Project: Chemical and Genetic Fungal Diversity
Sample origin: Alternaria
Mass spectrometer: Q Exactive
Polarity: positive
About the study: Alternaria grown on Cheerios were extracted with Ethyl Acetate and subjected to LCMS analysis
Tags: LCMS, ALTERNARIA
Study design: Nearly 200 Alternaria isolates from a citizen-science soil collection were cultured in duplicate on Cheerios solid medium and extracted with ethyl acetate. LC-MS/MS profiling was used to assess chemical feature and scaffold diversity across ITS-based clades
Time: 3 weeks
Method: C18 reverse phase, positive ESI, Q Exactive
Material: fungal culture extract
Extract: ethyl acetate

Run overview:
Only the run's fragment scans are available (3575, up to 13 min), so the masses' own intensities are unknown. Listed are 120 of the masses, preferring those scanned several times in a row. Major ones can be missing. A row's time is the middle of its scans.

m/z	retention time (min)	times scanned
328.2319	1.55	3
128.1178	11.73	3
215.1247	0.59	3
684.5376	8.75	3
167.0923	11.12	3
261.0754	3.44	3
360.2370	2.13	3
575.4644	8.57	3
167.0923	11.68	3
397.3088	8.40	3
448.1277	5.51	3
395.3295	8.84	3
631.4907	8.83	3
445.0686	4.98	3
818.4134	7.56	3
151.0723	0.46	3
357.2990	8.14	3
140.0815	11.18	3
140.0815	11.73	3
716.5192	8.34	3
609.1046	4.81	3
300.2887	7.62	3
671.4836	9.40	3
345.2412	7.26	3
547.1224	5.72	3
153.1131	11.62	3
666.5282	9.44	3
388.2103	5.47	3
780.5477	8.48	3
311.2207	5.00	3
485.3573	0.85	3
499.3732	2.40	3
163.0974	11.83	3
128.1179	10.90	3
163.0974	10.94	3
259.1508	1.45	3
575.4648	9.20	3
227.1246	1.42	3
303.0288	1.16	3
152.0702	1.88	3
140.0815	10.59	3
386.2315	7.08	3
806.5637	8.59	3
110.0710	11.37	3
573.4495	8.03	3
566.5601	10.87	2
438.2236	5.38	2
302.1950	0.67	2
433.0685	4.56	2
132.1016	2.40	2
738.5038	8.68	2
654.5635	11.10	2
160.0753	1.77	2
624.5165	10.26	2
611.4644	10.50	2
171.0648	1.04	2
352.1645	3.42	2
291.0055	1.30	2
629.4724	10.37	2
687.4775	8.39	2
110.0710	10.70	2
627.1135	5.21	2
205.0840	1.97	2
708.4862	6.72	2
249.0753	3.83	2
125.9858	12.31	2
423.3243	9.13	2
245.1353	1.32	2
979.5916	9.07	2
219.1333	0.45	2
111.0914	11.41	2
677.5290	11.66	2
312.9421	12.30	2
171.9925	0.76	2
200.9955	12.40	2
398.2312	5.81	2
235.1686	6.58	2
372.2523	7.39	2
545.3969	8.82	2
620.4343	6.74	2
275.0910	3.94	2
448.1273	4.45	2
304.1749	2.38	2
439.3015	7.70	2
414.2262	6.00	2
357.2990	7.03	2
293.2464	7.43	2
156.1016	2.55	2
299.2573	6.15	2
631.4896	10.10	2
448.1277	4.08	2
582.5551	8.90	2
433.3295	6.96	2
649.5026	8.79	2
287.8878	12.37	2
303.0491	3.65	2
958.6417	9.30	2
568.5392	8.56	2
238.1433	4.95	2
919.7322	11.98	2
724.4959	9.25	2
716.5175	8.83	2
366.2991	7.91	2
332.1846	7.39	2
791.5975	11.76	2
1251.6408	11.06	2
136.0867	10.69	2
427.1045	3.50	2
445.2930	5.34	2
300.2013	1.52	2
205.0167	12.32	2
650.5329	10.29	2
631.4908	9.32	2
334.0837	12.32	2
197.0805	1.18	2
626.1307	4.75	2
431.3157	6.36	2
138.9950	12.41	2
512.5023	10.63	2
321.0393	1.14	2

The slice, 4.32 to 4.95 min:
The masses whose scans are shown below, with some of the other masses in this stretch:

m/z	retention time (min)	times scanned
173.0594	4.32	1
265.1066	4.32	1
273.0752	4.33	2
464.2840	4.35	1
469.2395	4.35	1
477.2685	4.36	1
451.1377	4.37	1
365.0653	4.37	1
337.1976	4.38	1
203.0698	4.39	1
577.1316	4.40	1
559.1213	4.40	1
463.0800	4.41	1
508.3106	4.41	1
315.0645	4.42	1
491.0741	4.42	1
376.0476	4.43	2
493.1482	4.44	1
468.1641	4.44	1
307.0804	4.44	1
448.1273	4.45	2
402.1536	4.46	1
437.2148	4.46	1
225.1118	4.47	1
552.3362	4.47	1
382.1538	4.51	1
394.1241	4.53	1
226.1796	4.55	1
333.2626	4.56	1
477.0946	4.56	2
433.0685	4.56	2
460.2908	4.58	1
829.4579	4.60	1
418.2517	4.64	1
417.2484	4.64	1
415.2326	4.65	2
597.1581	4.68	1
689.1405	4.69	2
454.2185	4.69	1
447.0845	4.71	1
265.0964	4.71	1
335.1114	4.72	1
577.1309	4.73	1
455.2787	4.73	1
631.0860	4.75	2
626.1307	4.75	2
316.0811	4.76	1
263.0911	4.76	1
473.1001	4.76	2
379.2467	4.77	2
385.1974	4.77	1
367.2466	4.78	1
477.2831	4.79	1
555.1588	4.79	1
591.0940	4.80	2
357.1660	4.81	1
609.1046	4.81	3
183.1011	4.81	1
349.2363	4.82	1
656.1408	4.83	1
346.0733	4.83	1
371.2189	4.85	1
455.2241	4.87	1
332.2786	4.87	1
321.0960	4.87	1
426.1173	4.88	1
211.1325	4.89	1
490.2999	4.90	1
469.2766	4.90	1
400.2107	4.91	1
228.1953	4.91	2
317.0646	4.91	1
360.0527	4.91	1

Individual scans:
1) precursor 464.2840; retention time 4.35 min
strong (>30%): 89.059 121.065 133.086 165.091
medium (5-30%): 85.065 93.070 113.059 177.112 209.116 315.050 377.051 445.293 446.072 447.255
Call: Tentatively OCCOCCOCCOCCOCCOCCOCCOCCOc1ccccc1 (C22H38O9, [M+NH4]+). Class: Phenol ethers.
Peaks: m/z 85.065 C5H9O+; m/z 89.059 C4H9O2+; m/z 93.070 C7H9+; m/z 113.059 C6H9O2+; m/z 121.065 C8H9O+; m/z 133.086 C6H13O3+; m/z 165.091 C10H13O2+; m/z 177.112 C8H17O4+; m/z 209.116 C12H17O3+
Possible structures for C22H38O9 [M+NH4]+ (probability): OCCOCCOCCOCCOCCOCCOCCOCCOc1ccccc1 0.64; other 0.36

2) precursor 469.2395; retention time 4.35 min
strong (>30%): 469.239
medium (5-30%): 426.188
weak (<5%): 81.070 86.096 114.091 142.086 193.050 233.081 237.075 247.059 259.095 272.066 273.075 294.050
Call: Elutes with scan 1, and the two masses fit one molecule, C22H38O9, as [M+NH4]+ there and [M+Na]+ here. The ion is then C22H38NaO9+.

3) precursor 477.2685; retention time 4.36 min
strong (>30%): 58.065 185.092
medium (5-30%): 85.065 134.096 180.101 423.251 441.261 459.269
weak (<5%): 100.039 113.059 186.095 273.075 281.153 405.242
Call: Low-mass fragments fit 134.096 C9H12N+, 85.065 C5H9O+, 58.065 C3H8N+. No confident formula. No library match.

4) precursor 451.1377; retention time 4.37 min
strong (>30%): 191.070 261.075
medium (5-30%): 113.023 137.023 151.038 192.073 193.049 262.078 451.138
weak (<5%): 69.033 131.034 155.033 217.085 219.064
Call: Best ion formula, uncertain: C25H23O8+. A better scan would help confirm this.
Peaks: m/z 113.023 C5H5O3+; m/z 137.023 C7H5O3+; m/z 151.038 C8H7O3+; m/z 191.070 C11H11O3+; m/z 193.049 C10H9O4+; m/z 219.064 C12H11O4+; m/z 261.075 C14H13O5+ (C11H10O3 lost); m/z 451.138 C25H23O8+ (precursor)

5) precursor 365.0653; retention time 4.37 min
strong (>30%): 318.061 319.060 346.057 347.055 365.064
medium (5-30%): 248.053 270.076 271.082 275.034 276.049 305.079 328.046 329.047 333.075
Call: Likely formula C20H12O7 ([M+H]+, ion C20H13O7+).

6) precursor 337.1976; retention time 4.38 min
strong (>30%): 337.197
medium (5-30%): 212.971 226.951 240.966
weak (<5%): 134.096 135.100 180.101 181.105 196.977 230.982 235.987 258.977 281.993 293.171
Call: Best ion formula, uncertain: C15H25N6O3+. A better scan would help confirm this.

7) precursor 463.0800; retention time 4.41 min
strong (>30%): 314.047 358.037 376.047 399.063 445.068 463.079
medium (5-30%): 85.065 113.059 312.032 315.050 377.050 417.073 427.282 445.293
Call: Low-mass fragments fit 113.059 C6H9O2+, 85.065 C5H9O+. Tentative formulas, best first: C20H19N2O9S+, score 0.11. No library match.

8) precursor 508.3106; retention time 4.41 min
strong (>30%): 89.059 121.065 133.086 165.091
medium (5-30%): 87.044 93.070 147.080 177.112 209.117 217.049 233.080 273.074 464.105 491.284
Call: [M+NH4]+ of C24H42O10, probably OCCOCCOCCOCCOCCOCCOCCOCCOCCOc1ccccc1.
Peaks: m/z 87.044 C4H7O2+; m/z 89.059 C4H9O2+ (piece *CCOCCO); m/z 93.070 C7H9+; m/z 121.065 C8H9O+ (piece *CCOc1ccccc1); m/z 133.086 C6H13O3+ (piece *CCOCCOCCO); m/z 147.080 C10H11O+; m/z 165.091 C10H13O2+ (piece *CCOCCOc1ccccc1); m/z 177.112 C8H17O4+ (piece *CCOCCOCCOCCO); m/z 209.117 C12H17O3+ (piece *CCOCCOCCOc1ccccc1); m/z 217.049 C12H9O4+; m/z 233.080 C13H13O4+; m/z 273.074 C15H13O5+; m/z 491.284 C24H43O10+ (NH3 lost)
Possible structures for C24H42O10 [M+NH4]+ (probability): OCCOCCOCCOCCOCCOCCOCCOCCOCCOc1ccccc1 0.75; other 0.25

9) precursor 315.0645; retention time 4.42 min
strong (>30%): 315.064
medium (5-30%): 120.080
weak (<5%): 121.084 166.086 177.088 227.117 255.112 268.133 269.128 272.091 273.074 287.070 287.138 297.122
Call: Mass differences fit CO to 287.070. Low-mass fragments fit 166.086 C9H12NO2+, 120.080 C8H10N+. Often a marker: 120.080 (phenylalanine immonium); isomers are possible. Tentative formulas, best first: C14H17Cl2N2O2+, score 0.15. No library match.

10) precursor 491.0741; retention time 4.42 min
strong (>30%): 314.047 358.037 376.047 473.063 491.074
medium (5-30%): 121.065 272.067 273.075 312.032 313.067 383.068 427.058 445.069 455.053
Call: Mass differences fit H2O to 473.063, 2 H2O to 455.053, CH2O2 to 445.069, CH2O2 + H2O to 427.058. Low-mass fragments fit 121.065 C8H9O+. No confident formula. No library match.

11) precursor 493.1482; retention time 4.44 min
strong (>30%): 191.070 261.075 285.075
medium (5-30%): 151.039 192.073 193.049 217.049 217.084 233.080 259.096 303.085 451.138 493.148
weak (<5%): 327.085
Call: Best ion formula, uncertain: C27H25O9+.
Peaks: m/z 151.039 C8H7O3+; m/z 191.070 C11H11O3+; m/z 193.049 C10H9O4+; m/z 217.049 C12H9O4+; m/z 217.084 C13H13O3+; m/z 233.080 C13H13O4+; m/z 259.096 C15H15O4+; m/z 261.075 C14H13O5+; m/z 285.075 C16H13O5+; m/z 303.085 C16H15O6+ (C11H10O3 lost); m/z 327.085 C18H15O6+ (C9H10O3 lost); m/z 451.138 C25H23O8+ (C2H2O lost); m/z 493.148 C27H25O9+ (precursor)

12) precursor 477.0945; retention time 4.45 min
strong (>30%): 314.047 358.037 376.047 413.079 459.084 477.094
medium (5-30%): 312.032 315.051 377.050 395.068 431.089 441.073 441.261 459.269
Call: Best ion formula, uncertain: C21H21N2O9S+.
Peaks: m/z 312.032 C16H10NO4S+ (C5H11NO5 lost); m/z 314.047 C16H12NO4S+ (C5H9NO5 lost); m/z 358.037 C17H12NO6S+ (C4H9NO3 lost); m/z 376.047 C17H14NO7S+ (C4H7NO2 lost); m/z 395.068 C20H15N2O5S+; m/z 413.079 C20H17N2O6S+ (CH2O2 + H2O lost); m/z 431.089 C20H19N2O7S+ (CH2O2 lost); m/z 441.073 C21H17N2O7S+ (2 H2O lost); m/z 459.084 C21H19N2O8S+ (H2O lost); m/z 477.094 C21H21N2O9S+ (precursor)

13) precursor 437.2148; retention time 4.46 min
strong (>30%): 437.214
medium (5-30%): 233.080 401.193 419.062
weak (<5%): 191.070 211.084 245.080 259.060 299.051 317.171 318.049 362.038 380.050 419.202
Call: Likely Tentoxin, CC(C)CC1NC(=O)C(C)N(C)C(=O)CNC(=O)C(=Cc2ccccc2)N(C)C1=O or a close isomer (C22H30N4O4, [M+Na]+). A better scan would help confirm this.
Peaks: m/z 191.070 C11H11O3+; m/z 211.084 C11H12N2NaO+; m/z 233.080 C13H13O4+; m/z 245.080 C14H13O4+ (C8H17N4Na lost); m/z 317.171 C17H26NaO4+ (C5H4N4 lost); m/z 437.214 C22H30N4NaO4+ (precursor)

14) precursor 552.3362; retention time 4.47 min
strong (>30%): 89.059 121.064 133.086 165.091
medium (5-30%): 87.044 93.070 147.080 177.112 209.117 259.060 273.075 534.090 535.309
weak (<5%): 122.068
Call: [M+NH4]+ of C26H46O11, probably OCCOCCOCCOCCOCCOCCOCCOCCOCCOCCOc1ccccc1. Class: Phenol ethers.
Peaks: m/z 87.044 C4H7O2+; m/z 89.059 C4H9O2+ (piece *CCOCCO); m/z 93.070 C7H9+; m/z 121.064 C8H9O+ (piece *CCOc1ccccc1); m/z 133.086 C6H13O3+ (piece *CCOCCOCCO); m/z 147.080 C10H11O+; m/z 165.091 C10H13O2+ (piece *CCOCCOc1ccccc1); m/z 177.112 C8H17O4+ (piece *CCOCCOCCOCCO); m/z 209.117 C12H17O3+ (piece *CCOCCOCCOc1ccccc1); m/z 259.060 C14H11O5+; m/z 273.075 C15H13O5+; m/z 535.309 C26H47O11+ (NH3 lost)
Possible structures for C26H46O11 [M+NH4]+ (probability): OCCOCCOCCOCCOCCOCCOCCOCCOCCOCCOc1ccccc1 0.73; other 0.27

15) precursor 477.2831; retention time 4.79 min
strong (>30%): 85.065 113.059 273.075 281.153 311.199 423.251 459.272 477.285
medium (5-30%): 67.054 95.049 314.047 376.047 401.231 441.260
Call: Likely formula C27H40O7 ([M+H]+, ion C27H41O7+).
Peaks: m/z 67.054 C5H7+; m/z 85.065 C5H9O+; m/z 95.049 C6H7O+; m/z 113.059 C6H9O2+; m/z 311.199 C21H27O2+ (C6H14O5 lost); m/z 401.231 C24H33O5+ (C3H8O2 lost); m/z 423.251 C27H35O4+ (3 H2O lost); m/z 459.272 C27H39O6+ (H2O lost); m/z 477.285 C27H41O7+ (precursor)

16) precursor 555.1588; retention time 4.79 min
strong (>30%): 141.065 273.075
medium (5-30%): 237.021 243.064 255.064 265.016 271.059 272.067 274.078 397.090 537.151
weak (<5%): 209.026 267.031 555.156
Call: Low-mass fragments fit 141.065 C6H9N2O2+. Tentative formulas, best first: C27H27N2O11+, score 0.44. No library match.

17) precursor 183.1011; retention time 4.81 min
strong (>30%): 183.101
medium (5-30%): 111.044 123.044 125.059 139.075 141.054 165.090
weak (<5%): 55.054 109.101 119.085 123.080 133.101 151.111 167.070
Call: Likely formula C10H14O3 ([M+H]+, ion C10H15O3+).
Peaks: m/z 55.054 C4H7+ (C6H8O3 lost); m/z 109.101 C8H13+ (C2H2O3 lost); m/z 111.044 C6H7O2+ (C4H8O lost); m/z 119.085 C9H11+ (CH2O2 + H2O lost); m/z 123.044 C7H7O2+ (C3H8O lost); m/z 123.080 C8H11O+ (C2H4O2 lost); m/z 125.059 C7H9O2+ (C3H6O lost); m/z 139.075 C8H11O2+ (C2H4O lost); m/z 141.054 C7H9O3+ (C3H6 lost); m/z 165.090 C10H13O2+ (H2O lost); m/z 167.070 C9H11O3+ (CH4 lost); m/z 183.101 C10H15O3+ (precursor)

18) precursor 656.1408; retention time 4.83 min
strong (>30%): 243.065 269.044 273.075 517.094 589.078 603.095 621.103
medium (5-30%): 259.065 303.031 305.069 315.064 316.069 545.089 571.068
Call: Best ion formula, uncertain: C31H30NO13S+.
Peaks: m/z 243.065 C14H11O4+; m/z 259.065 C7H15O10+; m/z 269.044 C15H9O5+; m/z 273.075 C15H13O5+; m/z 303.031 C15H11O5S+; m/z 305.069 C12H17O7S+; m/z 315.064 C20H11O4+; m/z 316.069 C9H18NO9S+; m/z 517.094 C28H21O8S+ (C3H9NO5 lost); m/z 545.089 C29H21O9S+; m/z 571.068 C30H19O10S+; m/z 589.078 C30H21O11S+; m/z 603.095 C31H23O11S+ (2 H2O + NH3 lost); m/z 621.103 C31H25O12S+ (H2O + NH3 lost)

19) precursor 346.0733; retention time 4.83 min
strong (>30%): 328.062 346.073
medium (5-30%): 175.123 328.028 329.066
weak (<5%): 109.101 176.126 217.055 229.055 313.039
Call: Mass differences fit H2O to 328.062. Tentative formulas, best first: C17H16NO5S+, score 0.41. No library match.

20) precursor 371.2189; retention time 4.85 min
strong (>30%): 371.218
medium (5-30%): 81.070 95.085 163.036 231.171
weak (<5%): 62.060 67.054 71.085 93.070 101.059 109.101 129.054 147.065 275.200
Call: Likely formula C21H32O4 ([M+Na]+, ion C21H32NaO4+).
Peaks: m/z 67.054 C5H7+; m/z 71.085 C5H11+; m/z 81.070 C6H9+; m/z 93.070 C7H9+; m/z 95.085 C7H11+; m/z 101.059 C5H9O2+; m/z 109.101 C8H13+; m/z 129.054 C6H9O3+; m/z 147.065 C6H11O4+; m/z 163.036 C7H8NaO3+; m/z 231.171 C14H24NaO+ (C7H8O3 lost); m/z 275.200 C18H27O2+ (C3H5NaO2 lost); m/z 371.218 C21H32NaO4+ (precursor)

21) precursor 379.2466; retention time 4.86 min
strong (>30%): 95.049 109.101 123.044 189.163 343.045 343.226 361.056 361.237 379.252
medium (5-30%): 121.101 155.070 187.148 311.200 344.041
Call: Likely formula C22H34O5 ([M+H]+, ion C22H35O5+). Class: Prenol lipids.
Peaks: m/z 95.049 C6H7O+; m/z 109.101 C8H13+; m/z 123.044 C7H7O2+; m/z 155.070 C8H11O3+; m/z 187.148 C14H19+ (C8H16O5 lost); m/z 189.163 C14H21+ (C8H14O5 lost); m/z 311.200 C21H27O2+; m/z 343.226 C22H31O3+ (2 H2O lost); m/z 361.237 C22H33O4+ (H2O lost)

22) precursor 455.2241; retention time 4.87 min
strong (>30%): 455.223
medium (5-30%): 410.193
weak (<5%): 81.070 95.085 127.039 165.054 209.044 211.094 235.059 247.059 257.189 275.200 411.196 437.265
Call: Best ion formula, uncertain: C21H36NaO9+. Another ion of the same compound would help confirm this.
Peaks: m/z 81.070 C6H9+; m/z 95.085 C7H11+; m/z 127.039 C6H7O3+; m/z 165.054 C9H9O3+; m/z 209.044 C10H9O5+; m/z 211.094 C9H16NaO4+; m/z 235.059 C12H11O5+; m/z 247.059 C13H11O5+; m/z 257.189 C18H25O+; m/z 275.200 C18H27O2+; m/z 455.223 C21H36NaO9+ (precursor)

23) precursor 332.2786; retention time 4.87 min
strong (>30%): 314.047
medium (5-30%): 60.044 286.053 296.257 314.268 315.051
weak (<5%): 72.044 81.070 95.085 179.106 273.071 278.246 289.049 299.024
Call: Composition C18H38NO4+; not identified further. A better scan would help confirm this. Some main peaks are unassigned, so the spectrum may be mixed.

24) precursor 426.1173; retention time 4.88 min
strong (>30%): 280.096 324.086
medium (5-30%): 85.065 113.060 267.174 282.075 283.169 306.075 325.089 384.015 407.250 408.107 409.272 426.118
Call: Likely formula C22H19NO8 ([M+H]+, ion C22H20NO8+).
Peaks: m/z 85.065 C5H9O+; m/z 113.060 C6H9O2+; m/z 280.096 C17H14NO3+ (C5H6O5 lost); m/z 282.075 C16H12NO4+ (C6H8O4 lost); m/z 306.075 C18H12NO4+ (C4H8O4 lost); m/z 324.086 C18H14NO5+ (C4H6O3 lost); m/z 408.107 C22H18NO7+ (H2O lost); m/z 426.118 C22H20NO8+ (precursor)

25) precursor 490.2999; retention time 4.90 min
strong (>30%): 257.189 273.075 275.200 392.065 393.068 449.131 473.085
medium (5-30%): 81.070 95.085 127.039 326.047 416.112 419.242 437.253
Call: Best ion formula, uncertain: C24H44NO9+. Some main peaks are unassigned, so the spectrum may be mixed.

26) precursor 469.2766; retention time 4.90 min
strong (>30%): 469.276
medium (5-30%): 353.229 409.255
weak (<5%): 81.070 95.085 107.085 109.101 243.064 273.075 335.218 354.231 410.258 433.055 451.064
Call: Mass differences fit C2H4O2 to 409.255. Tentative formulas, best first: C23H42NaO8+, score 0.11. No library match.

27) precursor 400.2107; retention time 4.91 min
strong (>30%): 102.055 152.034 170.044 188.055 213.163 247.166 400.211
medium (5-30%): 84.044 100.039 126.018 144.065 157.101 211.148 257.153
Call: Best ion formula, uncertain: C23H30NO5+.
Peaks: m/z 84.044 C4H6NO+; m/z 100.039 C4H6NO2+; m/z 102.055 C4H8NO2+; m/z 126.018 C5H4NO3+; m/z 144.065 C6H10NO3+; m/z 152.034 C7H6NO3+; m/z 157.101 C12H13+; m/z 170.044 C7H8NO4+; m/z 188.055 C7H10NO5+; m/z 211.148 C16H19+ (C7H11NO5 lost); m/z 213.163 C16H21+ (C7H9NO5 lost); m/z 257.153 C17H21O2+ (C6H9NO3 lost); m/z 400.211 C23H30NO5+ (precursor)

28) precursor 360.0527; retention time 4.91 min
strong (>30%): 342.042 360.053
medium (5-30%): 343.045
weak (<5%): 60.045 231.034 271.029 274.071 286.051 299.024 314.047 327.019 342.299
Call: Likely formula C17H13NO6S ([M+H]+, ion C17H14NO6S+).
Peaks: m/z 342.042 C17H12NO5S+ (H2O lost); m/z 360.053 C17H14NO6S+ (precursor)

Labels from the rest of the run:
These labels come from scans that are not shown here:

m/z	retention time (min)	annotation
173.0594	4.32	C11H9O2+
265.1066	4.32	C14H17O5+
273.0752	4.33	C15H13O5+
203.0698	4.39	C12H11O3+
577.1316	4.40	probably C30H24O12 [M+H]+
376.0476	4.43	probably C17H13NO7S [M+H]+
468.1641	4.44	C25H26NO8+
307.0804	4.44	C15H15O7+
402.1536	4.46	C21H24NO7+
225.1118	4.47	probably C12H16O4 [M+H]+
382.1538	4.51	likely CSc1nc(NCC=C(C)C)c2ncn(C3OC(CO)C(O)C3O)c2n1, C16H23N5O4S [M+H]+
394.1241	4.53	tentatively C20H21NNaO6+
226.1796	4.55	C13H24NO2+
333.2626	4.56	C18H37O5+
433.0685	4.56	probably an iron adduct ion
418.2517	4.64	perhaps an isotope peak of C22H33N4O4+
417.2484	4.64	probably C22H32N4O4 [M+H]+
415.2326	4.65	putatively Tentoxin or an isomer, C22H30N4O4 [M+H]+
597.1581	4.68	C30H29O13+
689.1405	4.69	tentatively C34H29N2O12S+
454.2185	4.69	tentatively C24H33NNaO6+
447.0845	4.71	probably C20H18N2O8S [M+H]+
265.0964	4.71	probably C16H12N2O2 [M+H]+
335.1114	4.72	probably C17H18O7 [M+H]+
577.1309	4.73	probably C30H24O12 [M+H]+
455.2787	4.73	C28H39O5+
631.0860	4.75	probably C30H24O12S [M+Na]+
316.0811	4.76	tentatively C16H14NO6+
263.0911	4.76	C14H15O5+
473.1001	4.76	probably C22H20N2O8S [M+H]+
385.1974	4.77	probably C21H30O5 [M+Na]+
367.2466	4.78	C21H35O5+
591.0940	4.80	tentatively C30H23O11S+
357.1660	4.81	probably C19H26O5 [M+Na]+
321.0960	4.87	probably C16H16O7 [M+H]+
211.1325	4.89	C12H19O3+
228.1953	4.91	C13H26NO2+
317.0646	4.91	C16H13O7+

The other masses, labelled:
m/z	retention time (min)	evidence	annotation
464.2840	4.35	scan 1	tentatively OCCOCCOCCOCCOCCOCCOCCOCCOc1ccccc1, C22H38O9 [M+NH4]+, usually a lab contaminant
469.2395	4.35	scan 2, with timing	probably [M+Na]+ of the molecule that gives 464.2840 (tentatively OCCOCCOCCOCCOCCOCCOCCOCCOc1ccccc1), usually a lab contaminant
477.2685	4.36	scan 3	not assigned
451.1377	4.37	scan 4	tentatively C25H23O8+
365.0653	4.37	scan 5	probably C20H12O7 [M+H]+
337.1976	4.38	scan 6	tentatively C15H25N6O3+
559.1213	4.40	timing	probably [M+H-H2O]+ of the molecule that gives 577.1316 (C30H24O12)
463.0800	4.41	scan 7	not assigned
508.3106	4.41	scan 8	likely OCCOCCOCCOCCOCCOCCOCCOCCOCCOc1ccccc1, C24H42O10 [M+NH4]+, usually a lab contaminant
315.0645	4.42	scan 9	not assigned
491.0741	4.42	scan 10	not assigned
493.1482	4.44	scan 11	tentatively C27H25O9+
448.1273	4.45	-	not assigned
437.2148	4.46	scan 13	likely Tentoxin or an isomer, C22H30N4O4 [M+Na]+
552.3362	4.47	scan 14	likely OCCOCCOCCOCCOCCOCCOCCOCCOCCOCCOc1ccccc1, C26H46O11 [M+NH4]+, usually a lab contaminant
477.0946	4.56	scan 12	tentatively C21H21N2O9S+
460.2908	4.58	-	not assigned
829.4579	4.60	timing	probably [2M+H]+ of the molecule that gives 415.2326 (putatively Tentoxin or an isomer)
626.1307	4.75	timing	probably [M+NH4]+ of the molecule that gives 631.0860 (C30H24O12S)
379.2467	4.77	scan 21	probably C22H34O5 [M+H]+
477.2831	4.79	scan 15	probably C27H40O7 [M+H]+
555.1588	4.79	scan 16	not assigned
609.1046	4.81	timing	probably [M+H]+ of the molecule that gives 631.0860 (C30H24O12S)
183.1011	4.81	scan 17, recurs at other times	probably C10H14O3 [M+H]+ (perhaps background, or a peak's tail)
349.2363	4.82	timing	probably [M+H]+ of the molecule that gives 371.2189 (C21H32O4)
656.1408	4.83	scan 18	tentatively C31H30NO13S+
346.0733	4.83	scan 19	not assigned
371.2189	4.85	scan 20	probably C21H32O4 [M+Na]+
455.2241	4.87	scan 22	tentatively C21H36NaO9+
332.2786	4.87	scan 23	probably C18H38NO4+ (the spectrum may be mixed)
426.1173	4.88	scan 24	probably C22H19NO8 [M+H]+
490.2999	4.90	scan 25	tentatively C24H44NO9+ (the spectrum may be mixed)
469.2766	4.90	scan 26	not assigned
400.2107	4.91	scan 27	tentatively C23H30NO5+
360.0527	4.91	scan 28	probably C17H13NO6S [M+H]+

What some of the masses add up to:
- At 4.35 min, 2 masses probably come from one molecule, tentatively OCCOCCOCCOCCOCCOCCOCCOCCOc1ccccc1 (C22H38O9), usually a lab contaminant: 464.2840 [M+NH4]+ and 469.2395 [M+Na]+.
- At 4.40 min, 2 masses probably come from one molecule, C30H24O12: 577.1316 [M+H]+ and 559.1213 [M+H-H2O]+.
- At 4.65 min, 2 masses probably come from one molecule, putatively Tentoxin or an isomer (C22H30N4O4): 415.2326 [M+H]+ and 829.4579 [2M+H]+.
- At 4.75 min, 3 masses probably come from one molecule, C30H24O12S: 631.0860 [M+Na]+, 609.1046 [M+H]+ and 626.1307 [M+NH4]+.
- At 4.85 min, 2 masses probably come from one molecule, C21H32O4: 371.2189 [M+Na]+ and 349.2363 [M+H]+.